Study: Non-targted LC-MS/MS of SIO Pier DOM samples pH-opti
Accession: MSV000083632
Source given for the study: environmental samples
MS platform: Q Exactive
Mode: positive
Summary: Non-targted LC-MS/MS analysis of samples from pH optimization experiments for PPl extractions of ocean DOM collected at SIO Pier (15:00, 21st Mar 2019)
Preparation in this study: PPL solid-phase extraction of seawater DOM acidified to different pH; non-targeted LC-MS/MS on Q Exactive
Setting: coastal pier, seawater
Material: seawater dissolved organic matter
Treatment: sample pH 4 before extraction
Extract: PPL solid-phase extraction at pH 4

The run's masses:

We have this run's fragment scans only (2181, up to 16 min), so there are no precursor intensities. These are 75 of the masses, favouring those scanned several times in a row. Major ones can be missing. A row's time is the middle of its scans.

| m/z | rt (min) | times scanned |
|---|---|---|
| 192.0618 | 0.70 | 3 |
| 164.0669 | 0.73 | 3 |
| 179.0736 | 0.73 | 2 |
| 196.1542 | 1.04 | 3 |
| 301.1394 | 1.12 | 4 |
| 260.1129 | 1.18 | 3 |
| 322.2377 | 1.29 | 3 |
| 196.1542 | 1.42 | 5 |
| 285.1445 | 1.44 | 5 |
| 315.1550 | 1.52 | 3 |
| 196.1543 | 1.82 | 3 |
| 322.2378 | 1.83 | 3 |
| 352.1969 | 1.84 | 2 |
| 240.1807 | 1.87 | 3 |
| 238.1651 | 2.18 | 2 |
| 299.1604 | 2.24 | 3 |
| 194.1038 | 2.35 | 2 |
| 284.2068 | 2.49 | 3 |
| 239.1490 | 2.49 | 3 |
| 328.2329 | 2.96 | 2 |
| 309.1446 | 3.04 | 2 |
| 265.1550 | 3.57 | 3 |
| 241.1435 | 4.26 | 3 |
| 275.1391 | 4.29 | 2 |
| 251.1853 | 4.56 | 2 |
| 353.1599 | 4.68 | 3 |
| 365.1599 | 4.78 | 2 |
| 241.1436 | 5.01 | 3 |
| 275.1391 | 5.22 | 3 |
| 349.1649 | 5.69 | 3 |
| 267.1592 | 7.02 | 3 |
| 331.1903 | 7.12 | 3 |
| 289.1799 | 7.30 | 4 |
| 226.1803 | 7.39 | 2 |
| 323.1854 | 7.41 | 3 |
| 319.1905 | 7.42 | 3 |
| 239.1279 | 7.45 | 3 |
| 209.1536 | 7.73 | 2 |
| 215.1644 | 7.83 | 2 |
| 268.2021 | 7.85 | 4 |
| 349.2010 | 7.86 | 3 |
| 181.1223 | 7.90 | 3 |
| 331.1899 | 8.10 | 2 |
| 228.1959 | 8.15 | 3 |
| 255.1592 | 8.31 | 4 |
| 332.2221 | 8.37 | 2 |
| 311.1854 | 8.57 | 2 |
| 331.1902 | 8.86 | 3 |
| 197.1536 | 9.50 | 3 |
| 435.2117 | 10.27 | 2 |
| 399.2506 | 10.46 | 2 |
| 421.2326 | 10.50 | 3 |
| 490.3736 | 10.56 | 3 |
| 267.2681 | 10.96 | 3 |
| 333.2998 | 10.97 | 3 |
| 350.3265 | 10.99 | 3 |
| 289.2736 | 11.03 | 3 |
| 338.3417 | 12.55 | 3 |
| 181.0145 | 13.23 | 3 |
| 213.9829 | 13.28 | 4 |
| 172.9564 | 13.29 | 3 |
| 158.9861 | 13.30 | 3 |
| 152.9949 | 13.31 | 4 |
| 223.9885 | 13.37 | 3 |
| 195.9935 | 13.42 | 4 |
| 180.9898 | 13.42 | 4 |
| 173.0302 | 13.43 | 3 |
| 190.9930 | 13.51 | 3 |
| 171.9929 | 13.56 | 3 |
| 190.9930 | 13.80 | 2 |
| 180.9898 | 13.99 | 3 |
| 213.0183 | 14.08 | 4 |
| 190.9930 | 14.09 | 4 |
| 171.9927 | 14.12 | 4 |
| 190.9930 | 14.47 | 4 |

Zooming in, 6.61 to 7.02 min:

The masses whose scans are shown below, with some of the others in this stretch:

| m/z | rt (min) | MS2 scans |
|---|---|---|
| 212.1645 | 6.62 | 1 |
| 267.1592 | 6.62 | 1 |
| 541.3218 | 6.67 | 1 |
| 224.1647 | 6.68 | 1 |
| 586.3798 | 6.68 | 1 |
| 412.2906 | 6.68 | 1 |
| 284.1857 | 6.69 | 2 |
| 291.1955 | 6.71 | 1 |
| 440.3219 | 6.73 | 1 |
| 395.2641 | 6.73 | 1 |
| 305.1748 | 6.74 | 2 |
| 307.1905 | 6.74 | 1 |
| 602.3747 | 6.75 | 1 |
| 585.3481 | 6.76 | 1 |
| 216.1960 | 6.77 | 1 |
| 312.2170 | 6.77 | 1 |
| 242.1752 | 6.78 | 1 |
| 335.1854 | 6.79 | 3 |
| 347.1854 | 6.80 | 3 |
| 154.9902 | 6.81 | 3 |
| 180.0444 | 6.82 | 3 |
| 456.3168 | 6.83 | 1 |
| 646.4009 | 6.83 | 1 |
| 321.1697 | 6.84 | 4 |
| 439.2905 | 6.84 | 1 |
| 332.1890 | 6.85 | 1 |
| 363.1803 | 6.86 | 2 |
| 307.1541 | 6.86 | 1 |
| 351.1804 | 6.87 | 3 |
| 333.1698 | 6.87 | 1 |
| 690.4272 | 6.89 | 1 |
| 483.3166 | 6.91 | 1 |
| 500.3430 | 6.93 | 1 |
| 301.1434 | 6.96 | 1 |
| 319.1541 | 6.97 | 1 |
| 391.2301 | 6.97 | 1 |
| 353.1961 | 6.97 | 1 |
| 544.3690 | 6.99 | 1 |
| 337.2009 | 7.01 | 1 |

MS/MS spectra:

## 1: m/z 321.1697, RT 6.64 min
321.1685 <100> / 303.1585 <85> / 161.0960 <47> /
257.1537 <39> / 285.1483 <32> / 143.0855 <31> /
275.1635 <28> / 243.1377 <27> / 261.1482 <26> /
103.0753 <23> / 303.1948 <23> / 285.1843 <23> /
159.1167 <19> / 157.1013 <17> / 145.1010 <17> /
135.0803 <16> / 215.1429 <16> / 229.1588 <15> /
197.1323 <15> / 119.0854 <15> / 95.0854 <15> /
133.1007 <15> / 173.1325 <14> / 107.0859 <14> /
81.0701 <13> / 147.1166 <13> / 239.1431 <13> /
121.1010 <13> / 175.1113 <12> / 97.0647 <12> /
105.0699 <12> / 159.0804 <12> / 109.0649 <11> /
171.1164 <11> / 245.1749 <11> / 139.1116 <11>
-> C18H25O5+; most likely C18H24O5 as [M+H]+. No structure assigned. Estimated probability 0.88.
Annotated peaks:
  81.0701 C6H9+
  95.0854 C7H11+
  97.0647 C6H9O+
  103.0753 C5H11O2+
  105.0699 C8H9+
  107.0859 C8H11+
  109.0649 C7H9O+
  119.0854 C9H11+
  121.1010 C9H13+
  133.1007 C10H13+ loss of C8H12O5
  135.0803 C9H11O+ loss of C9H14O4
  139.1116 C9H15O+ loss of C9H10O4
  143.0855 C11H11+ loss of C7H14O5
  145.1010 C11H13+ loss of C7H12O5
  147.1166 C11H15+ loss of C7H10O5
  157.1013 C12H13+ loss of C6H12O5
  159.0804 C11H11O+ loss of C7H14O4
  159.1167 C12H15+ loss of C6H10O5
  161.0960 C11H13O+ loss of C7H12O4
  171.1164 C13H15+ loss of C5H10O5
  173.1325 C13H17+ loss of C5H8O5
  175.1113 C12H15O+ loss of C6H10O4
  197.1323 C15H17+ loss of C3H8O5
  215.1429 C15H19O+ loss of C3H6O4
  229.1588 C16H21O+ loss of C2H4O4
  239.1431 C17H19O+
  243.1377 C16H19O2+ loss of C2H6O3
  257.1537 C17H21O2+ loss of CH2O2 + H2O
  261.1482 C16H21O3+ loss of C2H4O2
  275.1635 C17H23O3+ loss of CH2O2
  285.1483 C18H21O3+ loss of 2 H2O
  303.1585 C18H23O4+ loss of H2O
  321.1685 precursor

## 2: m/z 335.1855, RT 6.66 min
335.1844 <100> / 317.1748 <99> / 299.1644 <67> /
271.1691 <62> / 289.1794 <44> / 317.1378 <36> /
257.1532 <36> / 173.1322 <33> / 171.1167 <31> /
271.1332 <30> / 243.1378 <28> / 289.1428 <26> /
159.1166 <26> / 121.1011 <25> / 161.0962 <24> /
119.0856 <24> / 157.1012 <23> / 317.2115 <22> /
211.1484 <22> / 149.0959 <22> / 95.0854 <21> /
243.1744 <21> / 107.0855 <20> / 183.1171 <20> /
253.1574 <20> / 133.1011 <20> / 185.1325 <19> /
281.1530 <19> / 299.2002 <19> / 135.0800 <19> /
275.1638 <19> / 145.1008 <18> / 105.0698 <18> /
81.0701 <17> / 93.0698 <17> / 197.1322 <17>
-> Ion formula C19H27O5+; adduct and structure open. Estimated probability 1.00.
Annotated peaks:
  81.0701 C6H9+
  93.0698 C7H9+
  95.0854 C7H11+
  105.0698 C8H9+
  107.0855 C8H11+
  119.0856 C9H11+
  121.1011 C9H13+
  133.1011 C10H13+
  135.0800 C9H11O+
  145.1008 C11H13+ loss of C8H14O5
  149.0959 C10H13O+ loss of C9H14O4
  157.1012 C12H13+ loss of C7H14O5
  159.1166 C12H15+ loss of C7H12O5
  161.0962 C11H13O+ loss of C8H14O4
  171.1167 C13H15+ loss of C6H12O5
  173.1322 C13H17+ loss of C6H10O5
  183.1171 C14H15+ loss of C5H12O5
  185.1325 C14H17+ loss of C5H10O5
  197.1322 C15H17+ loss of C4H10O5
  211.1484 C16H19+ loss of C3H8O5
  243.1378 C16H19O2+ loss of C3H8O3
  243.1744 C17H23O+ loss of C2H4O4
  257.1532 C17H21O2+ loss of C2H6O3
  271.1332 C17H19O3+
  271.1691 C18H23O2+ loss of CH2O2 + H2O
  275.1638 C17H23O3+ loss of C2H4O2
  281.1530 C19H21O2+ loss of 3 H2O
  289.1428 C17H21O4+ loss of C2H6O
  289.1794 C18H25O3+ loss of CH2O2
  299.1644 C19H23O3+ loss of 2 H2O
  317.1748 C19H25O4+ loss of H2O
  335.1844 precursor

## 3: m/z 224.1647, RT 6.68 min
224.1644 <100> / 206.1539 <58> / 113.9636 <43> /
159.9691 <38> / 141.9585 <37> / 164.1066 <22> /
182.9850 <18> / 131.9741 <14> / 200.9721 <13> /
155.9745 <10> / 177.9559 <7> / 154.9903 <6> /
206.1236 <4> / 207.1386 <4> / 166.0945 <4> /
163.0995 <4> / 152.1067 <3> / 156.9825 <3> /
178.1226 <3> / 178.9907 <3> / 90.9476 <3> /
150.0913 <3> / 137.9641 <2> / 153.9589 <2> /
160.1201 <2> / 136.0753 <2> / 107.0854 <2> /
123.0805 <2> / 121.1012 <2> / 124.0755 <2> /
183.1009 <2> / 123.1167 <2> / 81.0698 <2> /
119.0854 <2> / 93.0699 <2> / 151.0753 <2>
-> C13H22NO2+; most likely C13H21NO2 as [M+H]+. No structure assigned.

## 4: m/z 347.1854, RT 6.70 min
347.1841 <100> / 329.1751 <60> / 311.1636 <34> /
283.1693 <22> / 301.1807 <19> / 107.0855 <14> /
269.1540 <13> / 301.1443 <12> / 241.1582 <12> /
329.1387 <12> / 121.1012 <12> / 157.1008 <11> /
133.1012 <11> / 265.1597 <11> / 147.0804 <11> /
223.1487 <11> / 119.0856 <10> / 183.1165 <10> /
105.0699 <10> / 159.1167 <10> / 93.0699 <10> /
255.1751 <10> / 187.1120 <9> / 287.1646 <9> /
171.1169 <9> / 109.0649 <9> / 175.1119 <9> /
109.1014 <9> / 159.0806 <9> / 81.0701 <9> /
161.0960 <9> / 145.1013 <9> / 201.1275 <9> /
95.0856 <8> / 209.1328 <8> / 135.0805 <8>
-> Ion formula C20H27O5+; adduct and structure open. Estimated probability 1.00.
Annotated peaks:
  81.0701 C6H9+
  93.0699 C7H9+
  95.0856 C7H11+
  105.0699 C8H9+
  107.0855 C8H11+
  109.0649 C7H9O+
  109.1014 C8H13+
  119.0856 C9H11+
  121.1012 C9H13+
  133.1012 C10H13+
  135.0805 C9H11O+
  145.1013 C11H13+
  147.0804 C10H11O+
  157.1008 C12H13+ loss of C8H14O5
  159.0806 C11H11O+ loss of C9H16O4
  159.1167 C12H15+ loss of C8H12O5
  161.0960 C11H13O+ loss of C9H14O4
  171.1169 C13H15+ loss of C7H12O5
  175.1119 C12H15O+ loss of C8H12O4
  183.1165 C14H15+ loss of C6H12O5
  187.1120 C13H15O+ loss of C7H12O4
  201.1275 C14H17O+ loss of C6H10O4
  209.1328 C16H17+ loss of C4H10O5
  223.1487 C17H19+ loss of C3H8O5
  241.1582 C17H21O+ loss of C3H6O4
  255.1751 C18H23O+ loss of C2H4O4
  269.1540 C18H21O2+ loss of C2H6O3
  283.1693 C19H23O2+ loss of CH2O2 + H2O
  287.1646 C18H23O3+ loss of C2H4O2
  311.1636 C20H23O3+ loss of 2 H2O
  329.1751 C20H25O4+ loss of H2O
  347.1841 precursor

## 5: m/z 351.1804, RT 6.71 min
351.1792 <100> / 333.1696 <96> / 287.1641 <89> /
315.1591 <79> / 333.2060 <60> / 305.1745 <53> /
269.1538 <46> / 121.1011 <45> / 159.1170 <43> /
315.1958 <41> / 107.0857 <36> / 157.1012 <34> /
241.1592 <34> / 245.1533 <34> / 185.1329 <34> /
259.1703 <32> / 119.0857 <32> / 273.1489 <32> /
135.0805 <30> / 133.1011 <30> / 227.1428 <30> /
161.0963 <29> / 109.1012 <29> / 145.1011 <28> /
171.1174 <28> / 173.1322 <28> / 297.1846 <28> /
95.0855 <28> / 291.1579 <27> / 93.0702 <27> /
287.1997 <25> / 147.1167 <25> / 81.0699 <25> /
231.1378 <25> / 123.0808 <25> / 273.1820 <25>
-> C19H27O6+; most likely C19H26O6 as [M+H]+. No structure assigned. Estimated probability 0.90.
Annotated peaks:
  81.0699 C6H9+
  93.0702 C7H9+
  95.0855 C7H11+
  107.0857 C8H11+
  109.1012 C8H13+
  119.0857 C9H11+
  121.1011 C9H13+
  123.0808 C8H11O+
  133.1011 C10H13+
  135.0805 C9H11O+
  145.1011 C11H13+
  147.1167 C11H15+
  157.1012 C12H13+ loss of C7H14O6
  159.1170 C12H15+ loss of C7H12O6
  161.0963 C11H13O+ loss of C8H14O5
  171.1174 C13H15+ loss of C6H12O6
  173.1322 C13H17+ loss of C6H10O6
  185.1329 C14H17+ loss of C5H10O6
  227.1428 C16H19O+ loss of C3H8O5
  231.1378 C15H19O2+ loss of C4H8O4
  241.1592 C17H21O+ loss of C2H6O5
  245.1533 C16H21O2+ loss of C3H6O4
  269.1538 C18H21O2+
  273.1489 C17H21O3+ loss of C2H6O3
  287.1641 C18H23O3+ loss of CH2O2 + H2O
  305.1745 C18H25O4+ loss of CH2O2
  315.1591 C19H23O4+ loss of 2 H2O
  333.1696 C19H25O5+ loss of H2O
  351.1792 precursor

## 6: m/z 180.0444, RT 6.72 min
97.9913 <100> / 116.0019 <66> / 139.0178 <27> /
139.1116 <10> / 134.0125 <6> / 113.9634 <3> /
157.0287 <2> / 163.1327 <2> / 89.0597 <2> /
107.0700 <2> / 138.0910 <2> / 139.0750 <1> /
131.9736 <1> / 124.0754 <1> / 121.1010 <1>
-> Probably not a sample metabolite as such: calcium adduct ion, CaC6H10N3O+. Estimated probability 0.90.

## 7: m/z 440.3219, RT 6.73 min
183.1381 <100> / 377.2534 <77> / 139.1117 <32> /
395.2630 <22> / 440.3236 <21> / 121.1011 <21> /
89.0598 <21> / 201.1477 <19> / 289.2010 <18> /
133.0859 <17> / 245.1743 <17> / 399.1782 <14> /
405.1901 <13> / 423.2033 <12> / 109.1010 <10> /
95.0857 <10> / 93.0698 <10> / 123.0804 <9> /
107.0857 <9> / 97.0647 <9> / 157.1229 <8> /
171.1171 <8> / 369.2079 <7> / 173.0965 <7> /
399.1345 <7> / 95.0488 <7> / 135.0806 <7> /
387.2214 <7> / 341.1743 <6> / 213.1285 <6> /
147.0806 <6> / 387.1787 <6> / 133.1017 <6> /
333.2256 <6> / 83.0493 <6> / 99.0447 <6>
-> C21H46NO8+; most likely C21H42O8 as [M+NH4]+. No structure assigned. Estimated probability 0.85.
Annotated peaks:
  83.0493 C5H7O+
  89.0598 C4H9O2+
  93.0698 C7H9+
  95.0488 C6H7O+
  95.0857 C7H11+
  97.0647 C6H9O+
  99.0447 C5H7O2+
  107.0857 C8H11+
  109.1010 C8H13+
  121.1011 C9H13+
  123.0804 C8H11O+
  133.0859 C6H13O3+
  133.1017 C10H13+
  135.0806 C9H11O+
  139.1117 C9H15O+
  147.0806 C10H11O+
  157.1229 C9H17O2+
  171.1171 C13H15+
  173.0965 C12H13O+
  183.1381 C11H19O2+
  201.1477 C11H21O3+
  377.2534 C19H37O7+
  395.2630 C19H39O8+ loss of C2H7N
  440.3236 precursor

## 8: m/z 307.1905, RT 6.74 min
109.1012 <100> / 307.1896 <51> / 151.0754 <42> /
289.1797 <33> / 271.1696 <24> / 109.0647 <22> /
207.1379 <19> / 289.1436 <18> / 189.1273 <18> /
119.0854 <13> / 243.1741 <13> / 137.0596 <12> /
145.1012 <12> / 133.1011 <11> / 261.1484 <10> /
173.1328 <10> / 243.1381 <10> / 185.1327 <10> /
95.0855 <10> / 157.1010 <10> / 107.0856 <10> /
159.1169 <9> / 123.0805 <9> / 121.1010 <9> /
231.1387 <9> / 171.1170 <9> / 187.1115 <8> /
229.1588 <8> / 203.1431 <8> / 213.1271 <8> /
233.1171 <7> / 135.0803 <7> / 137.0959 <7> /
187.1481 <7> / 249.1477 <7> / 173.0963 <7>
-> Ion formula C18H27O4+; adduct and structure open. Estimated probability 0.99.
Annotated peaks:
  95.0855 C7H11+
  107.0856 C8H11+
  109.0647 C7H9O+ loss of C11H18O3
  109.1012 C8H13+ loss of C10H14O4
  119.0854 C9H11+ loss of C9H16O4
  121.1010 C9H13+ loss of C9H14O4
  123.0805 C8H11O+ loss of C10H16O3
  133.1011 C10H13+ loss of C8H14O4
  135.0803 C9H11O+ loss of C9H16O3
  137.0596 C8H9O2+ loss of C10H18O2
  137.0959 C9H13O+ loss of C9H14O3
  145.1012 C11H13+ loss of C7H14O4
  151.0754 C9H11O2+ loss of C9H16O2
  157.1010 C12H13+ loss of C6H14O4
  159.1169 C12H15+ loss of C6H12O4
  171.1170 C13H15+ loss of C5H12O4
  173.0963 C12H13O+ loss of C6H14O3
  173.1328 C13H17+ loss of C5H10O4
  185.1327 C14H17+ loss of C4H10O4
  187.1115 C13H15O+ loss of C5H12O3
  187.1481 C14H19+ loss of C4H8O4
  189.1273 C13H17O+ loss of C5H10O3
  203.1431 C14H19O+ loss of C4H8O3
  207.1379 C13H19O2+ loss of C5H8O2
  213.1271 C15H17O+
  229.1588 C16H21O+ loss of C2H6O3
  231.1387 C15H19O2+ loss of C3H8O2
  233.1171 C14H17O3+ loss of C4H10O
  243.1381 C16H19O2+
  243.1741 C17H23O+ loss of CH2O2 + H2O
  249.1477 C15H21O3+ loss of C3H6O
  261.1484 C16H21O3+ loss of C2H6O
  271.1696 C18H23O2+ loss of 2 H2O
  289.1797 C18H25O3+ loss of H2O
  307.1896 precursor

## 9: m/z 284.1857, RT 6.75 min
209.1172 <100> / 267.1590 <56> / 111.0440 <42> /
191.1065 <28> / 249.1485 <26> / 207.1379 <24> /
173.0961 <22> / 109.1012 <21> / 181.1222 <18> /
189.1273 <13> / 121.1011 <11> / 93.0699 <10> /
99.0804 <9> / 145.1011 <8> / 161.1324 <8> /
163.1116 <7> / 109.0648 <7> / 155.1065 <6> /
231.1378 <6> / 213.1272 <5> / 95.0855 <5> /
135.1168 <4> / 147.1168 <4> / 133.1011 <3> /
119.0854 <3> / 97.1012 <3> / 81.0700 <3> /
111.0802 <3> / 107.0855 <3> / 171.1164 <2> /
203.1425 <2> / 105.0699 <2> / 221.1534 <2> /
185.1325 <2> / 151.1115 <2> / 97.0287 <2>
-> C15H26NO4+; most likely C15H22O4 as [M+NH4]+. No structure assigned. Estimated probability 1.00.
Annotated peaks:
  93.0699 C7H9+ loss of C8H17NO4
  95.0855 C7H11+ loss of C8H15NO4
  99.0804 C6H11O+ loss of C9H15NO3
  109.0648 C7H9O+ loss of C8H17NO3
  109.1012 C8H13+ loss of C7H13NO4
  111.0440 C6H7O2+ loss of C9H19NO2
  121.1011 C9H13+ loss of C6H13NO4
  135.1168 C10H15+ loss of C5H11NO4
  145.1011 C11H13+
  155.1065 C9H15O2+ loss of C6H11NO2
  161.1324 C12H17+ loss of C3H9NO4
  163.1116 C11H15O+ loss of C4H11NO3
  173.0961 C12H13O+
  181.1222 C11H17O2+ loss of C4H9NO2
  189.1273 C13H17O+
  191.1065 C12H15O2+
  207.1379 C13H19O2+ loss of C2H7NO2
  209.1172 C12H17O3+ loss of C3H9NO
  213.1272 C15H17O+
  231.1378 C15H19O2+ loss of 2 H2O + NH3
  249.1485 C15H21O3+ loss of H2O + NH3
  267.1590 C15H23O4+ loss of NH3

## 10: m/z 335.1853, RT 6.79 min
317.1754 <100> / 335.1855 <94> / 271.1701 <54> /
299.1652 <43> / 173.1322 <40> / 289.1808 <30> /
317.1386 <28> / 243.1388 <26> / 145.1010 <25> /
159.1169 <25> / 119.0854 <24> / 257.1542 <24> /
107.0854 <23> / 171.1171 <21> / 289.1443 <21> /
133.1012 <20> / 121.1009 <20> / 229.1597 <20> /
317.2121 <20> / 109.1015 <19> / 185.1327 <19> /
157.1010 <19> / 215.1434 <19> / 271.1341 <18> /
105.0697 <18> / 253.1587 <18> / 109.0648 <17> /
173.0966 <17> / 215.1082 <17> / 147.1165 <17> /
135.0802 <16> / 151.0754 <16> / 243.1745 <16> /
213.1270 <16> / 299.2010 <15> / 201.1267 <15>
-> Ion formula C19H27O5+; adduct and structure open. Estimated probability 1.00.
Annotated peaks:
  105.0697 C8H9+
  107.0854 C8H11+
  109.0648 C7H9O+
  109.1015 C8H13+
  119.0854 C9H11+
  121.1009 C9H13+
  133.1012 C10H13+
  135.0802 C9H11O+
  145.1010 C11H13+ loss of C8H14O5
  147.1165 C11H15+ loss of C8H12O5
  151.0754 C9H11O2+ loss of C10H16O3
  157.1010 C12H13+ loss of C7H14O5
  159.1169 C12H15+ loss of C7H12O5
  171.1171 C13H15+ loss of C6H12O5
  173.0966 C12H13O+ loss of C7H14O4
  173.1322 C13H17+ loss of C6H10O5
  185.1327 C14H17+ loss of C5H10O5
  201.1267 C14H17O+ loss of C5H10O4
  213.1270 C15H17O+ loss of C4H10O4
  215.1434 C15H19O+ loss of C4H8O4
  243.1388 C16H19O2+ loss of C3H8O3
  243.1745 C17H23O+ loss of C2H4O4
  253.1587 C18H21O+
  257.1542 C17H21O2+ loss of C2H6O3
  317.1754 C19H25O4+ loss of H2O
  335.1855 precursor

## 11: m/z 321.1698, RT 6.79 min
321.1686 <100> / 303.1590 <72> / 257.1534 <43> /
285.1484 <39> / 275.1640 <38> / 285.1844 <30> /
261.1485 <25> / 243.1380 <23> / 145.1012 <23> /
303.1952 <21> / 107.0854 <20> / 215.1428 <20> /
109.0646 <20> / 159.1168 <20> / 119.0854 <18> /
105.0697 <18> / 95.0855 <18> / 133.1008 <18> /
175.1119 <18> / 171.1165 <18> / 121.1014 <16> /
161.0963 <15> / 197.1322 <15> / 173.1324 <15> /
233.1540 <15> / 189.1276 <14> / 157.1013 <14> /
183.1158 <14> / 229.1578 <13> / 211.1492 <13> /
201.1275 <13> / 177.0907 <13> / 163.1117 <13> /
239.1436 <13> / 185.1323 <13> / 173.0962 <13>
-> C18H25O5+; most likely C18H24O5 as [M+H]+. No structure assigned. Estimated probability 0.89.
Annotated peaks:
  95.0855 C7H11+
  105.0697 C8H9+
  107.0854 C8H11+
  109.0646 C7H9O+
  119.0854 C9H11+
  121.1014 C9H13+
  133.1008 C10H13+ loss of C8H12O5
  145.1012 C11H13+ loss of C7H12O5
  157.1013 C12H13+ loss of C6H12O5
  159.1168 C12H15+ loss of C6H10O5
  161.0963 C11H13O+ loss of C7H12O4
  163.1117 C11H15O+ loss of C7H10O4
  171.1165 C13H15+ loss of C5H10O5
  173.0962 C12H13O+ loss of C6H12O4
  173.1324 C13H17+ loss of C5H8O5
  175.1119 C12H15O+ loss of C6H10O4
  177.0907 C11H13O2+ loss of C7H12O3
  183.1158 C14H15+ loss of C4H10O5
  185.1323 C14H17+ loss of C4H8O5
  189.1276 C13H17O+ loss of C5H8O4
  197.1322 C15H17+ loss of C3H8O5
  201.1275 C14H17O+ loss of C4H8O4
  215.1428 C15H19O+ loss of C3H6O4
  229.1578 C16H21O+ loss of C2H4O4
  233.1540 C15H21O2+ loss of C3H4O3
  239.1436 C17H19O+
  243.1380 C16H19O2+ loss of C2H6O3
  257.1534 C17H21O2+ loss of CH2O2 + H2O
  261.1485 C16H21O3+ loss of C2H4O2
  275.1640 C17H23O3+ loss of CH2O2
  285.1484 C18H21O3+ loss of 2 H2O
  303.1590 C18H23O4+ loss of H2O
  321.1686 precursor

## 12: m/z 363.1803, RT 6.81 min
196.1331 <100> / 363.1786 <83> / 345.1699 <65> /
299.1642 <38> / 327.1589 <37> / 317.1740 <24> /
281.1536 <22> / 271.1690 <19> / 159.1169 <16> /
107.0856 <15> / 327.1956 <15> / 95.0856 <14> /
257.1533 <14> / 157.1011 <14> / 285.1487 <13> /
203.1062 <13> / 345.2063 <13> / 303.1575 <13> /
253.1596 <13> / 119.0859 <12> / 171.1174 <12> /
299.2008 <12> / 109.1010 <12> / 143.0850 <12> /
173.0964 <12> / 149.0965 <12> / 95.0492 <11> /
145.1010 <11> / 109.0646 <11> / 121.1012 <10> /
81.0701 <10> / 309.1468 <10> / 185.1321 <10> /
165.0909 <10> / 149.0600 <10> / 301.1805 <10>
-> C20H27O6+; most likely C20H26O6 as [M+H]+. No structure assigned. Estimated probability 0.86.
Annotated peaks:
  81.0701 C6H9+
  95.0492 C6H7O+
  95.0856 C7H11+
  107.0856 C8H11+
  109.0646 C7H9O+
  109.1010 C8H13+
  119.0859 C9H11+
  121.1012 C9H13+
  143.0850 C11H11+
  145.1010 C11H13+
  149.0600 C9H9O2+
  149.0965 C10H13O+
  157.1011 C12H13+
  159.1169 C12H15+
  165.0909 C10H13O2+ loss of C10H14O4
  171.1174 C13H15+ loss of C7H12O6
  173.0964 C12H13O+ loss of C8H14O5
  185.1321 C14H17+ loss of C6H10O6
  203.1062 C13H15O2+ loss of C7H12O4
  257.1533 C17H21O2+ loss of C3H6O4
  271.1690 C18H23O2+ loss of C2H4O4
  281.1536 C19H21O2+
  285.1487 C18H21O3+ loss of C2H6O3
  299.1642 C19H23O3+ loss of CH2O2 + H2O
  301.1805 C19H25O3+ loss of CH2O3
  317.1740 C19H25O4+ loss of CH2O2
  327.1589 C20H23O4+ loss of 2 H2O
  345.1699 C20H25O5+ loss of H2O
  363.1786 precursor

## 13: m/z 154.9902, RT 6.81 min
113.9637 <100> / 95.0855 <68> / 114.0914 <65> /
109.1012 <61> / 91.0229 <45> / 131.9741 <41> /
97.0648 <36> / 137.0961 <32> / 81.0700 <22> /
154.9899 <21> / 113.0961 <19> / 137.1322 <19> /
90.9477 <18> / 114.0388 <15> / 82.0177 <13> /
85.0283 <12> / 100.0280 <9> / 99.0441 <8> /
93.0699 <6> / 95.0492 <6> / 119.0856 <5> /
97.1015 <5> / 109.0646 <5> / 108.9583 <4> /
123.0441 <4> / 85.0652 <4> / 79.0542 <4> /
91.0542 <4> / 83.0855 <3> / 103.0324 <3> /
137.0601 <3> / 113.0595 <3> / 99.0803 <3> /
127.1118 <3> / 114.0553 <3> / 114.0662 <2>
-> No annotation.

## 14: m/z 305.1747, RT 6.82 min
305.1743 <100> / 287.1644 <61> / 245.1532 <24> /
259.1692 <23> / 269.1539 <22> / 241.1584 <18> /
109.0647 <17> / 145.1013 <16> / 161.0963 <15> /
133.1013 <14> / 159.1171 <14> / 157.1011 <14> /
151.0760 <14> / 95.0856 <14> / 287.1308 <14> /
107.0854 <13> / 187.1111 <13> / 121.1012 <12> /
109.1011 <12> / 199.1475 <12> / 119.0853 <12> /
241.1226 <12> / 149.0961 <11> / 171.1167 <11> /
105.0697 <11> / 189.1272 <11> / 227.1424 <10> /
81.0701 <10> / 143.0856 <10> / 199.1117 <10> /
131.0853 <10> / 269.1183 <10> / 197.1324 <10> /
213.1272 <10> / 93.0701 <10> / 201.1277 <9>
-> Ion formula C18H25O4+; adduct and structure open. Estimated probability 1.00.
Annotated peaks:
  81.0701 C6H9+
  93.0701 C7H9+
  95.0856 C7H11+
  105.0697 C8H9+
  107.0854 C8H11+ loss of C10H14O4
  109.0647 C7H9O+ loss of C11H16O3
  109.1011 C8H13+ loss of C10H12O4
  119.0853 C9H11+ loss of C9H14O4
  121.1012 C9H13+ loss of C9H12O4
  131.0853 C10H11+ loss of C8H14O4
  133.1013 C10H13+ loss of C8H12O4
  143.0856 C11H11+ loss of C7H14O4
  145.1013 C11H13+ loss of C7H12O4
  149.0961 C10H13O+ loss of C8H12O3
  151.0760 C9H11O2+ loss of C9H14O2
  157.1011 C12H13+ loss of C6H12O4
  159.1171 C12H15+ loss of C6H10O4
  161.0963 C11H13O+ loss of C7H12O3
  171.1167 C13H15+ loss of C5H10O4
  187.1111 C13H15O+ loss of C5H10O3
  189.1272 C13H17O+ loss of C5H8O3
  197.1324 C15H17+ loss of C3H8O4
  199.1117 C14H15O+ loss of C4H10O3
  199.1475 C15H19+ loss of C3H6O4
  201.1277 C14H17O+ loss of C4H8O3
  213.1272 C15H17O+ loss of C3H8O3
  227.1424 C16H19O+ loss of C2H6O3
  241.1226 C16H17O2+
  241.1584 C17H21O+ loss of CH2O2 + H2O
  245.1532 C16H21O2+ loss of C2H4O2
  259.1692 C17H23O2+ loss of CH2O2
  269.1539 C18H21O2+ loss of 2 H2O
  287.1644 C18H23O3+ loss of H2O
  305.1743 precursor

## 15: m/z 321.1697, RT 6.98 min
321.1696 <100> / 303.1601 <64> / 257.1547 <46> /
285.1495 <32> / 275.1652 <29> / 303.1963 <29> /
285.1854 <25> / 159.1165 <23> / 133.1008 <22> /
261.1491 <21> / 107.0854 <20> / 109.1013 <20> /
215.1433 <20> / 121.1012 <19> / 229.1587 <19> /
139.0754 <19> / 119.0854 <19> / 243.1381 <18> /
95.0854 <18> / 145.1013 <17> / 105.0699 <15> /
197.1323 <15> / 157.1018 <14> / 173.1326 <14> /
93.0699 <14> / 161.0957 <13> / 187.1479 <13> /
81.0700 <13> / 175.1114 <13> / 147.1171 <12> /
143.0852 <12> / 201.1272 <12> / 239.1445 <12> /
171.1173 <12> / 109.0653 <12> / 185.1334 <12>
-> C18H25O5+; most likely C18H24O5 as [M+H]+. No structure assigned. Estimated probability 0.88.
Annotated peaks:
  81.0700 C6H9+
  93.0699 C7H9+
  95.0854 C7H11+
  105.0699 C8H9+
  107.0854 C8H11+
  109.0653 C7H9O+
  109.1013 C8H13+
  119.0854 C9H11+
  121.1012 C9H13+
  133.1008 C10H13+ loss of C8H12O5
  139.0754 C8H11O2+ loss of C10H14O3
  143.0852 C11H11+ loss of C7H14O5
  145.1013 C11H13+ loss of C7H12O5
  147.1171 C11H15+ loss of C7H10O5
  157.1018 C12H13+ loss of C6H12O5
  159.1165 C12H15+ loss of C6H10O5
  161.0957 C11H13O+ loss of C7H12O4
  171.1173 C13H15+ loss of C5H10O5
  173.1326 C13H17+ loss of C5H8O5
  175.1114 C12H15O+ loss of C6H10O4
  187.1479 C14H19+ loss of C4H6O5
  197.1323 C15H17+ loss of C3H8O5
  201.1272 C14H17O+ loss of C4H8O4
  215.1433 C15H19O+ loss of C3H6O4
  229.1587 C16H21O+ loss of C2H4O4
  243.1381 C16H19O2+ loss of C2H6O3
  261.1491 C16H21O3+ loss of C2H4O2
  321.1696 precursor

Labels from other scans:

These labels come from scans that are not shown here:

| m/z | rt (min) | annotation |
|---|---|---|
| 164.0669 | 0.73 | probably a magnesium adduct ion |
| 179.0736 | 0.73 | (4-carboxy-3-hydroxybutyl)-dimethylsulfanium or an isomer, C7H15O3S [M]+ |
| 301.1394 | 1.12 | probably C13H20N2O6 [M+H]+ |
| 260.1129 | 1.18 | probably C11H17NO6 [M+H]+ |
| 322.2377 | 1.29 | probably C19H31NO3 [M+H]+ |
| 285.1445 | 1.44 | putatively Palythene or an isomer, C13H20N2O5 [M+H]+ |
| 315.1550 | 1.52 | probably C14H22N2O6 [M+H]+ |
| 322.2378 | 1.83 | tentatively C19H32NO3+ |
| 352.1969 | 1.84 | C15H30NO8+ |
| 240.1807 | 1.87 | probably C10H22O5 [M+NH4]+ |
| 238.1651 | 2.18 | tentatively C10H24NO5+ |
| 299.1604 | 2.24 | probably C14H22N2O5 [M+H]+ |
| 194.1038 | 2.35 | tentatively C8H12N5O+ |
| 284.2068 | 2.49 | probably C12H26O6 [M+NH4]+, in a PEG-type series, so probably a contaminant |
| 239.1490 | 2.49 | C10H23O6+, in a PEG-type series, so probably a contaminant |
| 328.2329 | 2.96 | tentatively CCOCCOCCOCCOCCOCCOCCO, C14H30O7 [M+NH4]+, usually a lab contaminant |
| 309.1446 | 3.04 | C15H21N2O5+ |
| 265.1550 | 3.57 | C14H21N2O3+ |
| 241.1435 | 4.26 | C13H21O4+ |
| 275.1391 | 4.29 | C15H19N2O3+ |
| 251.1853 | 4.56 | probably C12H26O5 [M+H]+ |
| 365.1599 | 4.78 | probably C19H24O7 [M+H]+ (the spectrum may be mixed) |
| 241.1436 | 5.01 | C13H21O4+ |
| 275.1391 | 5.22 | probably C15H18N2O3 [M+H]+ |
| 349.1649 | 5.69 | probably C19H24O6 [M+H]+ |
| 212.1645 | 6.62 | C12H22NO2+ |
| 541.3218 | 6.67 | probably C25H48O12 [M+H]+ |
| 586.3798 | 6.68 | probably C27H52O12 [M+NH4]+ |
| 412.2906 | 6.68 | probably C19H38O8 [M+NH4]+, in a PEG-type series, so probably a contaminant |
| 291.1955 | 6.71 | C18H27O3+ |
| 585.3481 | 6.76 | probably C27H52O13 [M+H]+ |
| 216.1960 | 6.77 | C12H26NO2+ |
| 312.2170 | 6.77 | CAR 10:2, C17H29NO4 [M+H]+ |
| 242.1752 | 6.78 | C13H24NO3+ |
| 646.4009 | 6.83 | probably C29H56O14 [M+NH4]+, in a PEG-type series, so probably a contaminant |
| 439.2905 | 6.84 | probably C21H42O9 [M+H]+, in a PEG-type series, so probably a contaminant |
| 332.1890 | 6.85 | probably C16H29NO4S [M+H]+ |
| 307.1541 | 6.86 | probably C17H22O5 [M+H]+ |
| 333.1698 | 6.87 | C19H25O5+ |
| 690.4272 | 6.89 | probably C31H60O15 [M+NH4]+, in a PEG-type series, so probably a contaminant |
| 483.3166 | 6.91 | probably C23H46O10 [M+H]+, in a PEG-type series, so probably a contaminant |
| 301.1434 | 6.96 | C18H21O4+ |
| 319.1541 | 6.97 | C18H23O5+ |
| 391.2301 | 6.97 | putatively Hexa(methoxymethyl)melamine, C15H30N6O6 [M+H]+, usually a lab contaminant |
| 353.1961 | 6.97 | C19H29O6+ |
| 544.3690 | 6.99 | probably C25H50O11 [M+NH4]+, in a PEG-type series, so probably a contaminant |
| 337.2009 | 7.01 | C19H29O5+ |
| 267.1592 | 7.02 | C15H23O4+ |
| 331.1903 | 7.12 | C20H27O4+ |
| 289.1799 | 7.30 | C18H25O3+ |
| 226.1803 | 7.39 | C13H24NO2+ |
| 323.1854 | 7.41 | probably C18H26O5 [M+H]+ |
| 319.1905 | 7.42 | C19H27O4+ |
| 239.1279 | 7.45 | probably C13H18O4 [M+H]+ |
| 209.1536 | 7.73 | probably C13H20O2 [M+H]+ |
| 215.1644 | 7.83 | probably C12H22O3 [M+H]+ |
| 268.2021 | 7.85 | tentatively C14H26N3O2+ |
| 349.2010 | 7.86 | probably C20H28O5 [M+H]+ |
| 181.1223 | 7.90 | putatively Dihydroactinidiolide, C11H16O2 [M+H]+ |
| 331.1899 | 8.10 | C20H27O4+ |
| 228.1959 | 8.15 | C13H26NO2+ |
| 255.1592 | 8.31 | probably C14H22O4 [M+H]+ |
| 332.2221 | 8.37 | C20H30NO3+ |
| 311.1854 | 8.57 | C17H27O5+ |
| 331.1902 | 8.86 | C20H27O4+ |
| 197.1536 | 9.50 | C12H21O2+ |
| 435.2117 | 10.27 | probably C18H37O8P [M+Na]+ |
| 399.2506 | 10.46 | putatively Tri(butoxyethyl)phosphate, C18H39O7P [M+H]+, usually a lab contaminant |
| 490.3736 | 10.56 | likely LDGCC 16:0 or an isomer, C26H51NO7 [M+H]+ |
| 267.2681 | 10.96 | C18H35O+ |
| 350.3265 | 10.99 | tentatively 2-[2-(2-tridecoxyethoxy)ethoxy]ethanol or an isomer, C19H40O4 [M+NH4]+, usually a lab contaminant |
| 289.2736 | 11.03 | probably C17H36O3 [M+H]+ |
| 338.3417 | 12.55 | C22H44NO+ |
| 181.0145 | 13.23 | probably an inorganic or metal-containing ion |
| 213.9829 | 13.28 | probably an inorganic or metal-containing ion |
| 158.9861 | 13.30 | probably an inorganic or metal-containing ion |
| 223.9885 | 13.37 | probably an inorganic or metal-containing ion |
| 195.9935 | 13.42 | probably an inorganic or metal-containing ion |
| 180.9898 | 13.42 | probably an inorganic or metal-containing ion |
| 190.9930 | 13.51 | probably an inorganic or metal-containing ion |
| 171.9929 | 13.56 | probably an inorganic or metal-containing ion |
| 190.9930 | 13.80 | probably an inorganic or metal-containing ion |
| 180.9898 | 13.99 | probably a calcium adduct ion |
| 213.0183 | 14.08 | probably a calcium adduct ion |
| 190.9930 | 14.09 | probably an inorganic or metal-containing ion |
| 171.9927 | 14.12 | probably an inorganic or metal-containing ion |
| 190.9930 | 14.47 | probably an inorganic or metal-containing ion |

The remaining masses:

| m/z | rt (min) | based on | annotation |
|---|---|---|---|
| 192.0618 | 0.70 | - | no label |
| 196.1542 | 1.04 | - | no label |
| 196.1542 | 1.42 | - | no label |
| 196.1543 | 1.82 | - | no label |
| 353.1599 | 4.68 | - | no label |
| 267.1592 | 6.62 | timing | probably [M+H]+ of the molecule that gives 284.1857 (C15H22O4) |
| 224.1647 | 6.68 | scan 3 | probably C13H21NO2 [M+H]+ |
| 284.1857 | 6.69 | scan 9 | probably C15H22O4 [M+NH4]+ |
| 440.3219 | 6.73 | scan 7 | probably C21H42O8 [M+NH4]+ |
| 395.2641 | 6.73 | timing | probably [M+H]+ of the molecule that gives 412.2906 (C19H38O8), in a PEG-type series, so probably a contaminant |
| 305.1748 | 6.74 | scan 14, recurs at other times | C18H25O4+ (perhaps background, or a peak's tail) |
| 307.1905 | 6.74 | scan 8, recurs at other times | C18H27O4+ (perhaps background, or a peak's tail) |
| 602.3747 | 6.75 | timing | probably [M+NH4]+ of the molecule that gives 585.3481 (C27H52O13) |
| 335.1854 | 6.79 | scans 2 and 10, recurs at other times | C19H27O5+ (perhaps background, or a peak's tail) |
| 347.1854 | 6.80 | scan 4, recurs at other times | C20H27O5+ (perhaps background, or a peak's tail) |
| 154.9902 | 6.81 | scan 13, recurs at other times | no label (perhaps background, or a peak's tail) |
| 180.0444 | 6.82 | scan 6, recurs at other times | probably a calcium adduct ion (perhaps background, or a peak's tail) |
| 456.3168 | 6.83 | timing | probably [M+NH4]+ of the molecule that gives 439.2905 (C21H42O9), in a PEG-type series, so probably a contaminant |
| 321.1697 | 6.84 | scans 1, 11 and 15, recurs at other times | probably C18H24O5 [M+H]+ (perhaps background, or a peak's tail) |
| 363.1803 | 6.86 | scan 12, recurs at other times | probably C20H26O6 [M+H]+ (perhaps background, or a peak's tail) |
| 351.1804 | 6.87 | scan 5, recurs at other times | probably C19H26O6 [M+H]+ (perhaps background, or a peak's tail) |
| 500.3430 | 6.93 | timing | probably [M+NH4]+ of the molecule that gives 483.3166 (C23H46O10), in a PEG-type series, so probably a contaminant |
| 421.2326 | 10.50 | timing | probably [M+Na]+ of the molecule that gives 399.2506 (putatively Tri(butoxyethyl)phosphate), usually a lab contaminant |
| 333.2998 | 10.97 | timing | probably [M+H]+ of the molecule that gives 350.3265 (tentatively 2-[2-(2-tridecoxyethoxy)ethoxy]ethanol or an isomer), usually a lab contaminant |
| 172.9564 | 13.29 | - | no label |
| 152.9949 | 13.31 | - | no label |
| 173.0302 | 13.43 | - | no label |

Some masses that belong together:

- At 6.68 min, 2 masses probably come from one molecule, C19H38O8, in a PEG-type series, so probably a contaminant: 412.2906 [M+NH4]+ and 395.2641 [M+H]+.
- At 6.69 min, 2 masses probably come from one molecule, C15H22O4: 284.1857 [M+NH4]+ and 267.1592 [M+H]+.
- At 6.76 min, 2 masses probably come from one molecule, C27H52O13: 585.3481 [M+H]+ and 602.3747 [M+NH4]+.
- At 6.84 min, 2 masses probably come from one molecule, C21H42O9, in a PEG-type series, so probably a contaminant: 439.2905 [M+H]+ and 456.3168 [M+NH4]+.
- At 6.91 min, 2 masses probably come from one molecule, C23H46O10, in a PEG-type series, so probably a contaminant: 483.3166 [M+H]+ and 500.3430 [M+NH4]+.
- At 10.46 min, 2 masses probably come from one molecule, putatively Tri(butoxyethyl)phosphate (C18H39O7P), usually a lab contaminant: 399.2506 [M+H]+ and 421.2326 [M+Na]+.
- At 10.99 min, 2 masses probably come from one molecule, tentatively 2-[2-(2-tridecoxyethoxy)ethoxy]ethanol or an isomer (C19H40O4), usually a lab contaminant: 350.3265 [M+NH4]+ and 333.2998 [M+H]+.